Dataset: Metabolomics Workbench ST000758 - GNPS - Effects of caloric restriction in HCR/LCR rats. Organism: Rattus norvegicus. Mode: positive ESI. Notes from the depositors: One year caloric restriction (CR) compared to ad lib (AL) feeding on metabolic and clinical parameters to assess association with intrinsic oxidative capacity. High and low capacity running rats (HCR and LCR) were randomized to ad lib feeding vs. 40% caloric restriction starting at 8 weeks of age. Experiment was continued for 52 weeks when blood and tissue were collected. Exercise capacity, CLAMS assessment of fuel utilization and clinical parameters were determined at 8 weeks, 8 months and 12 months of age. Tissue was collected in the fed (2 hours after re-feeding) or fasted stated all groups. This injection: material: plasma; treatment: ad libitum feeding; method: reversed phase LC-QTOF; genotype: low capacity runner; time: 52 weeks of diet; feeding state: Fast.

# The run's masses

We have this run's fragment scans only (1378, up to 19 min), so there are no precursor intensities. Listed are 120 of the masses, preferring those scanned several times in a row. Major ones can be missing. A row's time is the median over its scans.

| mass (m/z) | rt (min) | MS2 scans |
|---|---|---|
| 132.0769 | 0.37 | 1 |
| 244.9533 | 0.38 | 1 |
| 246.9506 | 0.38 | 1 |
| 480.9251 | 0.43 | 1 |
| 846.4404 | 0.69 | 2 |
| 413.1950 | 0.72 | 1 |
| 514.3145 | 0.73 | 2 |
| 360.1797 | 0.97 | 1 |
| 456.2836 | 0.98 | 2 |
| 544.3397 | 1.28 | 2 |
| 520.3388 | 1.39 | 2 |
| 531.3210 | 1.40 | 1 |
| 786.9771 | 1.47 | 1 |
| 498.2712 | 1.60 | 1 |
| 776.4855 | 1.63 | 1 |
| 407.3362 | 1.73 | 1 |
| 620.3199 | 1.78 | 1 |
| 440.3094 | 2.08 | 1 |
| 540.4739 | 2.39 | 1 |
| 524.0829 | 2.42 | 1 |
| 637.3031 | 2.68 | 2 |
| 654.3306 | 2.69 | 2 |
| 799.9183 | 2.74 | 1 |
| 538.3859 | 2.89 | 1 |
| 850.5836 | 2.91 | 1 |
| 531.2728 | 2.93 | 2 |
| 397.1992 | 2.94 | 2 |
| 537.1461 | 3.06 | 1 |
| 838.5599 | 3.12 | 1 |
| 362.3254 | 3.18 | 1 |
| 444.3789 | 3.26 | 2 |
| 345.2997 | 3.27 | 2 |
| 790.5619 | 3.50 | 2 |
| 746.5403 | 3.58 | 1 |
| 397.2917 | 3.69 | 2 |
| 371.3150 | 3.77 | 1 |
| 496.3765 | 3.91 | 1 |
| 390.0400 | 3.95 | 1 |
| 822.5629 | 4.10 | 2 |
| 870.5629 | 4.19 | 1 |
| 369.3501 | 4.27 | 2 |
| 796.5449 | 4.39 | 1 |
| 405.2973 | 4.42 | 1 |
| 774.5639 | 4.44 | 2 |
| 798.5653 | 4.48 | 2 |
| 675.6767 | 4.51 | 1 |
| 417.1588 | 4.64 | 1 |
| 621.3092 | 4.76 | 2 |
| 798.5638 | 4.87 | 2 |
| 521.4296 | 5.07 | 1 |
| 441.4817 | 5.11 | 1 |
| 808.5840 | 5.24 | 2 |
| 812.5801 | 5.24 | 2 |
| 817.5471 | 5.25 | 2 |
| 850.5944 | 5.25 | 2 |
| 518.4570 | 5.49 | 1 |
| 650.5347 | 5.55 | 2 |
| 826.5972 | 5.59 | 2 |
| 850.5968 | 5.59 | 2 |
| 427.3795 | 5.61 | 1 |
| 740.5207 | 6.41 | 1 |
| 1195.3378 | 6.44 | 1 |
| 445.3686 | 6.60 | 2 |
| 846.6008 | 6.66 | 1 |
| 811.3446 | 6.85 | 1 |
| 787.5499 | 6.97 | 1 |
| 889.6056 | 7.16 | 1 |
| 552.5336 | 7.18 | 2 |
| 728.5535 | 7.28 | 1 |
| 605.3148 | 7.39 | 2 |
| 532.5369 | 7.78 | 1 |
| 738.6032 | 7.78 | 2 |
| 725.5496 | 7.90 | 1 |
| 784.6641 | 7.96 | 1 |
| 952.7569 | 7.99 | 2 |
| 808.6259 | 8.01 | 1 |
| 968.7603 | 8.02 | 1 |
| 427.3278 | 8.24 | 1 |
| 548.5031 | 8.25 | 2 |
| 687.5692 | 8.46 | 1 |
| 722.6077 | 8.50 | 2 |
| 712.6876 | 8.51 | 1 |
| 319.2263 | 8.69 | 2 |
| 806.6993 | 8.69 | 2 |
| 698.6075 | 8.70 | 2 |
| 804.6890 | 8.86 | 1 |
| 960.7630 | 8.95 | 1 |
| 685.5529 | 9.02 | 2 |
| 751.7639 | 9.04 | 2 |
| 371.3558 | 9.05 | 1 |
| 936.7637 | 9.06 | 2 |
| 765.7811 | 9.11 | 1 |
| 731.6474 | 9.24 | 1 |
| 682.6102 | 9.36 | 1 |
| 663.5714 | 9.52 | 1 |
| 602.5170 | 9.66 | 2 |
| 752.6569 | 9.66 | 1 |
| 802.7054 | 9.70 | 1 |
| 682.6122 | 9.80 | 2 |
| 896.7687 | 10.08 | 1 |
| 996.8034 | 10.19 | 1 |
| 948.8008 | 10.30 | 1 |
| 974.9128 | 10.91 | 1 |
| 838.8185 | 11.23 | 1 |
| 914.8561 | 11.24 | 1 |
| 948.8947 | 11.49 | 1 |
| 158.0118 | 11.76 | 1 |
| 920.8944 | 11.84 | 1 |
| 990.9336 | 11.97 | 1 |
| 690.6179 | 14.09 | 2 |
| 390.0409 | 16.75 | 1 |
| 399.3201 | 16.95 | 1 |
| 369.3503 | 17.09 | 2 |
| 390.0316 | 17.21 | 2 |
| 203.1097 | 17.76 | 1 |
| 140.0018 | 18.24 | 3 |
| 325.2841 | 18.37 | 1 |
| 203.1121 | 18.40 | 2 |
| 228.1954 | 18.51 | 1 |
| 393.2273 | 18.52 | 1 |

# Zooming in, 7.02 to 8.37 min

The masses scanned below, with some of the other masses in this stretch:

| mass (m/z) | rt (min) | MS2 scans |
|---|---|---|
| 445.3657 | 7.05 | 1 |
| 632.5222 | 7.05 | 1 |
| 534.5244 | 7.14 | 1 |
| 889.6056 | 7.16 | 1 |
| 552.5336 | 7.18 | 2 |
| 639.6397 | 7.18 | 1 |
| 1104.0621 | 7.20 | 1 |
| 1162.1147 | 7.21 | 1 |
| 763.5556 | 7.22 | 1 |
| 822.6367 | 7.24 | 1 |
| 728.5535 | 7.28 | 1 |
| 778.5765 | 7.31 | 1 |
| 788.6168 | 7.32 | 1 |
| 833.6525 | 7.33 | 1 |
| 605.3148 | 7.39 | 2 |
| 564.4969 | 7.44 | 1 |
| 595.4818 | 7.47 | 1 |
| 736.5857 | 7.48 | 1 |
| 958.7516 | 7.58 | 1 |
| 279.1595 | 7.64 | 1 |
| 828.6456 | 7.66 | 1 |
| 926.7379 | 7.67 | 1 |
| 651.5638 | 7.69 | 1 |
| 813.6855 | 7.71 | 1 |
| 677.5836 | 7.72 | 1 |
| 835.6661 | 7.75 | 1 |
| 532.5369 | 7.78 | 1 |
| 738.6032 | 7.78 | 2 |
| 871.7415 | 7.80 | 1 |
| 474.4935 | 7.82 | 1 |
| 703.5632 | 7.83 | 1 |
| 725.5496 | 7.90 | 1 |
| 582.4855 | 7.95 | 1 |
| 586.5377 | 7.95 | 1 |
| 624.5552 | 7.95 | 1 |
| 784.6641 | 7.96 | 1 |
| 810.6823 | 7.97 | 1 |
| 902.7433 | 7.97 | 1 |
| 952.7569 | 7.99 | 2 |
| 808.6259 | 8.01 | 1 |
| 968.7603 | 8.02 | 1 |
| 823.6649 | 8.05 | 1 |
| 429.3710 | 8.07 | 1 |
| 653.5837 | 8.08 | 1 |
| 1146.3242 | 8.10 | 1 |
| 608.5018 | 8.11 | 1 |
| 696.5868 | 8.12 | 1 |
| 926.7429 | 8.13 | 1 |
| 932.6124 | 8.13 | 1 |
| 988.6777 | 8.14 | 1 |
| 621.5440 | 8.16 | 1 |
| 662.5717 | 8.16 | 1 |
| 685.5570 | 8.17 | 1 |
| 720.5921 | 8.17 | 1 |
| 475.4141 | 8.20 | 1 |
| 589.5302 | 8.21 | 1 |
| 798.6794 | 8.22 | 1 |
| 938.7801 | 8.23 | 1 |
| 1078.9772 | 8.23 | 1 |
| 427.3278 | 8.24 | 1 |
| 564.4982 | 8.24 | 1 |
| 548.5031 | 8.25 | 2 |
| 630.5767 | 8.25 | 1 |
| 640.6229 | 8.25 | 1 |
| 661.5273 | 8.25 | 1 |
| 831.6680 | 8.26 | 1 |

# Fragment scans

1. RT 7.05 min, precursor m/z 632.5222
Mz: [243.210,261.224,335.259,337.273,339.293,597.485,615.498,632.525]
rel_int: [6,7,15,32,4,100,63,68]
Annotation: diacylglycerol; DG 18:2_18:3; C39H66O5; [M+NH4]+. Chain lengths come from the fragments; sn-positions and double-bond positions are open.
Assigned peaks:
  632.525: C39H70NO5+ precursor
  615.498: C39H67O5+ loss of NH3
  597.485: C39H65O4+ loss of H2O + NH3
  337.273: C21H37O3+
  335.259: C21H35O3+
  243.210: C18H27+

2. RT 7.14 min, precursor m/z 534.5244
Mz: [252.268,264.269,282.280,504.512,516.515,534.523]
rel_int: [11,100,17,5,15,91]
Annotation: The ion is C35H68NO2+. Confidence 1.00. Likely class: Sphingolipids.
Assigned peaks:
  534.523: C35H68NO2+ precursor
  516.515: C35H66NO+ loss of H2O
  504.512: C34H66NO+ loss of CH2O
  282.280: C18H36NO+
  264.269: C18H34N+
  252.268: C17H34N+

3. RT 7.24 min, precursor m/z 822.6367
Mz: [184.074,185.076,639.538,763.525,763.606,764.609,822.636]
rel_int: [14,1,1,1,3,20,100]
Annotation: [M+H]+ of PC O-40:5, C48H88NO7P (rule-based lipid annotation).
Assigned peaks:
  822.636: C48H89NO7P+ precursor
  764.609: C46H85O6P+•
  763.606: C46H84O6P+ loss of C2H5NO
  639.538: C42H71O4+
  184.074: C5H15NO4P+

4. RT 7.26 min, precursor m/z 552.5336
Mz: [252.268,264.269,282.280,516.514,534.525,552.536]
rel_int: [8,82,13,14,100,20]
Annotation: ceramide; Cer 18:1;O2/17:0; C35H69NO3; [M+H]+. Double-bond positions are not determined.
Assigned peaks:
  552.536: C35H70NO3+ precursor
  534.525: C35H68NO2+ loss of H2O
  516.514: C35H66NO+ loss of 2 H2O
  282.280: C18H36NO+
  264.269: C18H34N+
  252.268: C17H34N+

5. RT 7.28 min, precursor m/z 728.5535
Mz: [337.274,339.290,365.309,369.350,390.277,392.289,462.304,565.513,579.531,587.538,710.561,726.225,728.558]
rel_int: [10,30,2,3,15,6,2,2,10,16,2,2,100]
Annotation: Ion C41H79NO7P+, likely [M+H]+ of C41H78NO7P; structure open. Confidence 0.96. Likely class: Glycerophospholipids.
Assigned peaks:
  728.558: C41H79NO7P+ precursor
  587.538: C39H71O3+ loss of C2H8NO4P
  369.350: C27H45+
  339.290: C21H39O3+
  337.274: C21H37O3+

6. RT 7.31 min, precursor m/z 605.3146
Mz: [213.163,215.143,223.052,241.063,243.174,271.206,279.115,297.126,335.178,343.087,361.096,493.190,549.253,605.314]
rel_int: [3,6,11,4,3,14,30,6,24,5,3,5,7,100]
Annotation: Formula C33H50O6P2, ion [M+H]+. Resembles Bis (2,4-di-tert-butylphenyl) pentaerythritol diphosphite (CC(C)(C)c1ccc(OP2OCC3(CO2)COP(Oc2ccc(C(C)(C)C)cc2C(C)(C)C)OC3)c(C(C)(C)C)c1) but not peak for peak; possibly an isomer.
Assigned peaks:
  605.314: C33H51O6P2+ precursor
  335.178: C19H28O3P+
  279.115: C15H20O3P+
  271.206: C19H27O+
  243.174: C17H23O+
  223.052: C11H12O3P+
  215.143: C15H19O+
  213.163: C16H21+

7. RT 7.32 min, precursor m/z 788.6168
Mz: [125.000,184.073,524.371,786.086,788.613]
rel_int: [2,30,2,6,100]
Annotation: Lipid: PC 36:1 (C44H86NO8P, [M+H]+).
Assigned peaks:
  788.613: C44H87NO8P+ precursor
  524.371: C26H55NO7P+
  184.073: C5H15NO4P+
  125.000: C2H6O4P+

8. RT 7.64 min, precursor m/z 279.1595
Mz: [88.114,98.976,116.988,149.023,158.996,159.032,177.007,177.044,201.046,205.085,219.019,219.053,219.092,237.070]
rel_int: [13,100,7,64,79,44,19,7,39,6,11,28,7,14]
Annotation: Likely calcium adduct ion: CaC10H27N2O4+. Confidence 0.73.

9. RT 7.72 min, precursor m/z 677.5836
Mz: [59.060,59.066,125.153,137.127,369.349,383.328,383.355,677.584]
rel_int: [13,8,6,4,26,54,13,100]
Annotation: Ion formula probably C41H77N2O5+. Another ion of the same compound would help confirm this. Confidence 0.88.
Assigned peaks:
  677.584: C41H77N2O5+ precursor
  383.328: C22H43N2O3+
  369.349: C22H45N2O2+
  59.060: C2H7N2+

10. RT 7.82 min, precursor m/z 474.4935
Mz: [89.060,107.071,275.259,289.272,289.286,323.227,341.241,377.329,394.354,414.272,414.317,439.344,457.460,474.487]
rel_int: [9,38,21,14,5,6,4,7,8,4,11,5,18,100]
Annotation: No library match. No confident formula. Small ions: 107.071 C4H11O3+, 89.060 C4H9O2+. Commonly read as 89.060 (polyethylene glycol unit), though other structures fit.

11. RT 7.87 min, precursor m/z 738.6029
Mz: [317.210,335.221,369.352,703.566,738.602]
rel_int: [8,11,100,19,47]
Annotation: [M+NH4]+ of C47H76O5; a weak lead is CCCCCC(O)C=CC1C(O)CC(=O)C1CC=CCCCC(=O)OC1CCC2(C)C(=CCC3C2CCC2(C)C(C(C)CCCC(C)C)CCC32)C1 or something close to it. Confidence 0.51.
Possible structures for C47H76O5 [M+NH4]+ (probability):
  CCCCCC(O)C=CC1C(O)CC(=O)C1CC=CCCCC(=O)OC1CCC2(C)C(=CCC3C2CCC2(C)C(C(C)CCCC(C)C)CCC32)C1: 30%
  something else: 70%
Assigned peaks:
  738.602: C47H80NO5+ precursor
  703.566: C47H75O4+ loss of H2O + NH3
  369.352: C27H45+
  335.221: C20H31O4+
  317.210: C20H29O3+

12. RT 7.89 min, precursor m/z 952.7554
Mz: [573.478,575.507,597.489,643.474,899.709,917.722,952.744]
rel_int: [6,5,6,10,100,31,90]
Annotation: Ion formula probably C57H103NNaO8+. Another ion of the same compound would help confirm this. Confidence 0.78.
Assigned peaks:
  575.507: C37H67O4+

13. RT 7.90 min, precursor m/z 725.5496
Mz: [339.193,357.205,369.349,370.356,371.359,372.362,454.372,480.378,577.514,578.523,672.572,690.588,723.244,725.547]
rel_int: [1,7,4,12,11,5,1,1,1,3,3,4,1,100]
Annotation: Ion formula probably C47H74NaO4+. Confidence 0.59.
Possible structures for C47H74O4 [M+Na]+ (probability):
  CCCCCC(O)C=CC1C(=O)C=CC1CC=CCCCC(=O)OC1CCC2(C)C(=CCC3C2CCC2(C)C(C(C)CCCC(C)C)CCC32)C1: 36%
  something else: 64%
Assigned peaks:
  725.547: C47H74NaO4+ precursor
  339.193: C20H28NaO3+

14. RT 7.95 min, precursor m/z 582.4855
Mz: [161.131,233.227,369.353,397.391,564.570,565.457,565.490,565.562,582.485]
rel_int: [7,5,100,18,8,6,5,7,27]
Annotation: Ion C38H64NO3+, likely [M+NH4]+ of C38H60O3; structure open. Confidence 0.81. Likely class: Steroids and steroid derivatives.
Possible structures for C38H60O3 [M+NH4]+ (probability):
  CC(C)CCCC(C)C1CCC2C3CC=C4CC(OC(=O)C56CC7CC(CC(C7)C5O)C6)CCC4(C)C3CCC12C (in silico): 7%
  CCCCCCc1ccc(C(=O)OC2CCC3(C)C(=CCC4C3CCC3(C)C(C(C)CCCC(C)C)CCC43)C2)o1 (in silico): 4%
  something else: 89%
Assigned peaks:
  582.485: C38H64NO3+ precursor
  369.353: C27H45+
  233.227: C17H29+

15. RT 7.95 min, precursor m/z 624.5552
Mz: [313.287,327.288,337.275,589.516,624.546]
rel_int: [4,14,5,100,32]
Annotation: The ion is C38H74NO5+. A better scan would help confirm this.

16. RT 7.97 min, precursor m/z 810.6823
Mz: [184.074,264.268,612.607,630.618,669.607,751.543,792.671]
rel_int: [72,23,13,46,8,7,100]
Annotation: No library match. No confident formula. Losses from the precursor: H2O to 792.671, C6H12O6 to 630.618.

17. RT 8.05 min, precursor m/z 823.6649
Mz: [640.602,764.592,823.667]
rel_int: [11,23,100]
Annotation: Lipid SM 41:1;O2 (C46H93N2O6P, [M+Na]+); chains and positions are not fixed. Confidence 0.95.
Assigned peaks:
  823.667: C46H93N2NaO6P+ precursor
  764.592: C43H84NNaO6P+ loss of C3H9N

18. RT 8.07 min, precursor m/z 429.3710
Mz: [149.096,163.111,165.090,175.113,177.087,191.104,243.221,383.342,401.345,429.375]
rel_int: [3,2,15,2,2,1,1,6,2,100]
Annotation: The ion is C29H49O2+. A better scan would help confirm this.

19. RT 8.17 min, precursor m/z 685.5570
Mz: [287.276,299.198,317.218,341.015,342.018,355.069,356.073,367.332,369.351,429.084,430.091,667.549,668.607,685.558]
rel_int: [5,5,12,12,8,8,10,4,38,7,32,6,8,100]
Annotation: Ion formula probably C47H73O3+. Another ion of the same compound would help confirm this.

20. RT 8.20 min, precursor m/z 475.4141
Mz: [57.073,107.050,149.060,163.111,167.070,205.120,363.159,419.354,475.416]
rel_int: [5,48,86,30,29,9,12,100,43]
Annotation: [M+H]+ of C31H54O3; a weak lead is octadecyl 3-(3-tert-butyl-4-hydroxyphenyl)propanoate, CCCCCCCCCCCCCCCCCCOC(=O)CCc1ccc(O)c(C(C)(C)C)c1 or something close to it. Confidence 0.58. Likely class: Fatty Acyls.
Assigned peaks:
  475.416: C31H55O3+ precursor
  419.354: C27H47O3+ loss of C4H8
  167.070: C9H11O3+
  163.111: C11H15O+
  149.060: C9H9O2+
  107.050: C7H7O+

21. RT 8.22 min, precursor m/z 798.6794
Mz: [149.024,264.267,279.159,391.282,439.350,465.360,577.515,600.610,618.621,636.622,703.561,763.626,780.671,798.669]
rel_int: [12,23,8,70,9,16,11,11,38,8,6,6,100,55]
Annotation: Ion C47H92NO8+, likely [M+H]+ of C47H91NO8; structure open. Confidence 0.93. Likely class: Sphingolipids. A better scan would help confirm this.
Assigned peaks:
  780.671: C47H90NO7+ loss of H2O
  618.621: C41H80NO2+ loss of C6H12O6
  600.610: C41H78NO+ loss of C6H14O7
  279.159: C16H23O4+
  149.024: C8H5O3+

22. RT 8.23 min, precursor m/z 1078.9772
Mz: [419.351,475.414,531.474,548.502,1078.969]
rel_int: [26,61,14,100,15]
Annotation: Ion formula probably C70H128NO6+. Another ion of the same compound would help confirm this. Some main peaks are unassigned, so the spectrum may be mixed.

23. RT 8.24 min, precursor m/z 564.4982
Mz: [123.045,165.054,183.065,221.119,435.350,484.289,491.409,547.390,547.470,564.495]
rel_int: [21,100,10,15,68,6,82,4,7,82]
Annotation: Ion C35H66NO4+, likely [M+NH4]+ of C35H62O4; structure open. Confidence 0.98. Likely class: Fatty Acyls.
Possible structures for C35H62O4 [M+NH4]+ (probability):
  CCCCCCCCCCCCCCCCCCOC(=O)CCc1cc(C(C)(C)C)c(O)c(C(C)(C)C)c1O (in silico): 17%
  CCCCCCCCCCCCCCCCCCOC(=O)CCc1c(O)cc(C(C)(C)C)c(O)c1C(C)(C)C: 6%
  CCCCCCCCCCCCCCCCCCOC(=O)CCc1cc(C(C)(C)C)c(OO)c(C(C)(C)C)c1: 4%
  something else: 73%
Assigned peaks:
  564.495: C35H66NO4+ precursor
  547.470: C35H63O4+ loss of NH3
  491.409: C31H55O4+ loss of C4H11N
  435.350: C27H47O4+ loss of C8H19N
  221.119: C13H17O3+
  183.065: C9H11O4+
  123.045: C7H7O2+

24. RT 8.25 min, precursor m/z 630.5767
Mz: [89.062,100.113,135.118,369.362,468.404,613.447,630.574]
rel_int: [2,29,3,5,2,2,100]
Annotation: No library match. No confident formula. Small ions: 135.118 C10H15+, 100.113 C6H14N+.

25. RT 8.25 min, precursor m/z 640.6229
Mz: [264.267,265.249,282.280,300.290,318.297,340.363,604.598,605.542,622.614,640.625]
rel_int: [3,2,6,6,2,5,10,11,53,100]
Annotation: A weak lead: Cer 40:0;O3, C40H81NO4, [M+H]+. Confidence 0.65.
Assigned peaks:
  640.625: C40H82NO4+ precursor
  622.614: C40H80NO3+ loss of H2O
  300.290: C18H38NO2+
  282.280: C18H36NO+

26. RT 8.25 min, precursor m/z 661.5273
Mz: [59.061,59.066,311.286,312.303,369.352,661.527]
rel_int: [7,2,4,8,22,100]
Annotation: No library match. Formula candidates: C36H74N2O6P+, score 0.22. Small ions: 59.061 C2H7N2+.

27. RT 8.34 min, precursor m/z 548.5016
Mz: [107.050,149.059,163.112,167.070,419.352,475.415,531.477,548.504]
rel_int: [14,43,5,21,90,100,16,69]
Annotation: [M+NH4]+ of C35H62O3; probably Irganox 1076, CCCCCCCCCCCCCCCCCCOC(=O)CCc1cc(C(C)(C)C)c(O)c(C(C)(C)C)c1 or a near isomer. Confidence 0.87. Likely class: Fatty Acyls.
Possible structures for C35H62O3 [M+NH4]+ (probability):
  Irganox 1076, CCCCCCCCCCCCCCCCCCOC(=O)CCc1cc(C(C)(C)C)c(O)c(C(C)(C)C)c1: 39%
  octadecyl 3-(2,3-ditert-butyl-4-hydroxyphenyl)propanoate, CCCCCCCCCCCCCCCCCCOC(=O)CCc1ccc(O)c(C(C)(C)C)c1C(C)(C)C: 3%
  something else: 58%
Assigned peaks:
  548.504: C35H66NO3+ precursor
  531.477: C35H63O3+ loss of NH3
  475.415: C31H55O3+ loss of C4H11N
  419.352: C27H47O3+ loss of C8H19N
  167.070: C9H11O3+
  163.112: C11H15O+
  149.059: C9H9O2+
  107.050: C7H7O+

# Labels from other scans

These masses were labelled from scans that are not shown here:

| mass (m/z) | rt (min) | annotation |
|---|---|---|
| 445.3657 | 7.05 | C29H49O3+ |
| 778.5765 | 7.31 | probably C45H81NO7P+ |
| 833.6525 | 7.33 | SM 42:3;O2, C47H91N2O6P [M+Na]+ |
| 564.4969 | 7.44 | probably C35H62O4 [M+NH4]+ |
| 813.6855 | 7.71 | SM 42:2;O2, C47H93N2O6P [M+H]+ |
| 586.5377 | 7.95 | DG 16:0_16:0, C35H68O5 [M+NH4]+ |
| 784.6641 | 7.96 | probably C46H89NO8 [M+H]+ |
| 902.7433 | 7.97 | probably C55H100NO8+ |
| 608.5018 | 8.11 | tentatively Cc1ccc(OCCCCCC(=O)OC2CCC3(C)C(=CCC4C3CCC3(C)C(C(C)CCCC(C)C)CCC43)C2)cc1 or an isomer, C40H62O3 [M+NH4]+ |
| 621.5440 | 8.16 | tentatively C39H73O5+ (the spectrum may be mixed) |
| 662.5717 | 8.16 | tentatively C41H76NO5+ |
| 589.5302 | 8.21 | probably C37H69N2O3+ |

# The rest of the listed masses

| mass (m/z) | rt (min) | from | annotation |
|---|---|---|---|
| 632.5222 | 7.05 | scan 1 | DG 18:2_18:3, C39H66O5 [M+NH4]+ |
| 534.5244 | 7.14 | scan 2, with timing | probably [M+H-H2O]+ of the molecule that gives 552.5336 (Cer 18:1;O2/17:0) |
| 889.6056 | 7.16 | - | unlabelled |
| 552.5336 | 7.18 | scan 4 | Cer 18:1;O2/17:0, C35H69NO3 [M+H]+ |
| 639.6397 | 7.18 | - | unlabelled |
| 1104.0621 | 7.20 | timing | probably [2M+H]+ of the molecule that gives 552.5336 (Cer 18:1;O2/17:0) |
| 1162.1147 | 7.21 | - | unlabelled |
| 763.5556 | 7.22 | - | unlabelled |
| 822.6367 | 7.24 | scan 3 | PC O-40:5, C48H88NO7P [M+H]+ |
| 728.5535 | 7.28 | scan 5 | probably C41H78NO7P [M+H]+ |
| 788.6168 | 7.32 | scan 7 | PC 36:1, C44H86NO8P [M+H]+ |
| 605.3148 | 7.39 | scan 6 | tentatively Bis (2,4-di-tert-butylphenyl) pentaerythritol diphosphite or an isomer, C33H50O6P2 [M+H]+, usually a lab contaminant |
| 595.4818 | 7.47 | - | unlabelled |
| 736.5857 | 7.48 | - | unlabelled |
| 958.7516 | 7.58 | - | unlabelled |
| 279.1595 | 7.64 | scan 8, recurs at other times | probably a calcium adduct ion (perhaps background, or a peak's tail) |
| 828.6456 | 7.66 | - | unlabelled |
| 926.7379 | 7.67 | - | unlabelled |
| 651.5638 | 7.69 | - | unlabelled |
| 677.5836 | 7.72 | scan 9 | tentatively C41H77N2O5+ |
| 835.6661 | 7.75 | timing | probably [M+Na]+ of the molecule that gives 813.6855 (SM 42:2;O2) |
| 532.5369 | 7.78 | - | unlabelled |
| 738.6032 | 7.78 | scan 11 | tentatively CCCCCC(O)C=CC1C(O)CC(=O)C1CC=CCCCC(=O)OC1CCC2(C)C(=CCC3C2CCC2(C)C(C(C)CCCC(C)C)CCC32)C1 or an isomer, C47H76O5 [M+NH4]+ |
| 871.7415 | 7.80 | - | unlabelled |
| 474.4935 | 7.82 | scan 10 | unlabelled |
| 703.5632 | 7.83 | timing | probably [M+H-H2O]+ of the molecule that gives 738.6032 (C47H76O5) |
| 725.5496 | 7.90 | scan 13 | tentatively C47H74NaO4+ |
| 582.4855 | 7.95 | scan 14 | probably C38H60O3 [M+NH4]+ |
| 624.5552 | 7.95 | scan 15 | probably C38H74NO5+ |
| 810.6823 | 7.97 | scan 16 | unlabelled |
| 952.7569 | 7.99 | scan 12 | tentatively C57H103NNaO8+ |
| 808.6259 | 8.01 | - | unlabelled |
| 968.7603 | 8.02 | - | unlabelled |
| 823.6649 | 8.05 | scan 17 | SM 41:1;O2, C46H93N2O6P [M+Na]+ |
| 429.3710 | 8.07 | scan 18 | probably C29H49O2+ |
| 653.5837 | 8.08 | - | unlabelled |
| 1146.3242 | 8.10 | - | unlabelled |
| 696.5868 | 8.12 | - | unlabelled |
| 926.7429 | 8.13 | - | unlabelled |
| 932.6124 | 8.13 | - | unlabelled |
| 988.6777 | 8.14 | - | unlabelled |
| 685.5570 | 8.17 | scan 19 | tentatively C47H73O3+ |
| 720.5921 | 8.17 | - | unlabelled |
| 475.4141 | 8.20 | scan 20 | tentatively octadecyl 3-(3-tert-butyl-4-hydroxyphenyl)propanoate or an isomer, C31H54O3 [M+H]+, usually a lab contaminant |
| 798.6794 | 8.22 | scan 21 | probably C47H91NO8 [M+H]+ |
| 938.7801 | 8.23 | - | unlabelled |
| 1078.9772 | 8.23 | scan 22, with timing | probably [2M+NH4]+ of the molecule that gives 548.5031 (likely Irganox 1076 or an isomer), usually a lab contaminant |
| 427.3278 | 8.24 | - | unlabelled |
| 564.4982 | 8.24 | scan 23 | probably C35H62O4 [M+NH4]+ |
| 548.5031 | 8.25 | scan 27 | likely Irganox 1076 or an isomer, C35H62O3 [M+NH4]+, usually a lab contaminant |
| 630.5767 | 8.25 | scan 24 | unlabelled |
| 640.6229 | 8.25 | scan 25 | tentatively Cer 40:0;O3, C40H81NO4 [M+H]+ |
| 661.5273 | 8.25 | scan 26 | unlabelled |
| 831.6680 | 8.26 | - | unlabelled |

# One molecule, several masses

- At 7.18 min, 3 masses probably come from one molecule, Cer 18:1;O2/17:0 (C35H69NO3): 552.5336 [M+H]+, 534.5244 [M+H-H2O]+ and 1104.0621 [2M+H]+.
- At 7.71 min, 2 masses probably come from one molecule, SM 42:2;O2 (C47H93N2O6P): 813.6855 [M+H]+ and 835.6661 [M+Na]+.
- At 7.78 min, 2 masses probably come from one molecule, tentatively CCCCCC(O)C=CC1C(O)CC(=O)C1CC=CCCCC(=O)OC1CCC2(C)C(=CCC3C2CCC2(C)C(C(C)CCCC(C)C)CCC32)C1 or an isomer (C47H76O5): 738.6032 [M+NH4]+ and 703.5632 [M+H-H2O]+.
- At 8.25 min, 2 masses probably come from one molecule, likely Irganox 1076 or an isomer (C35H62O3), usually a lab contaminant: 548.5031 [M+NH4]+ and 1078.9772 [2M+NH4]+.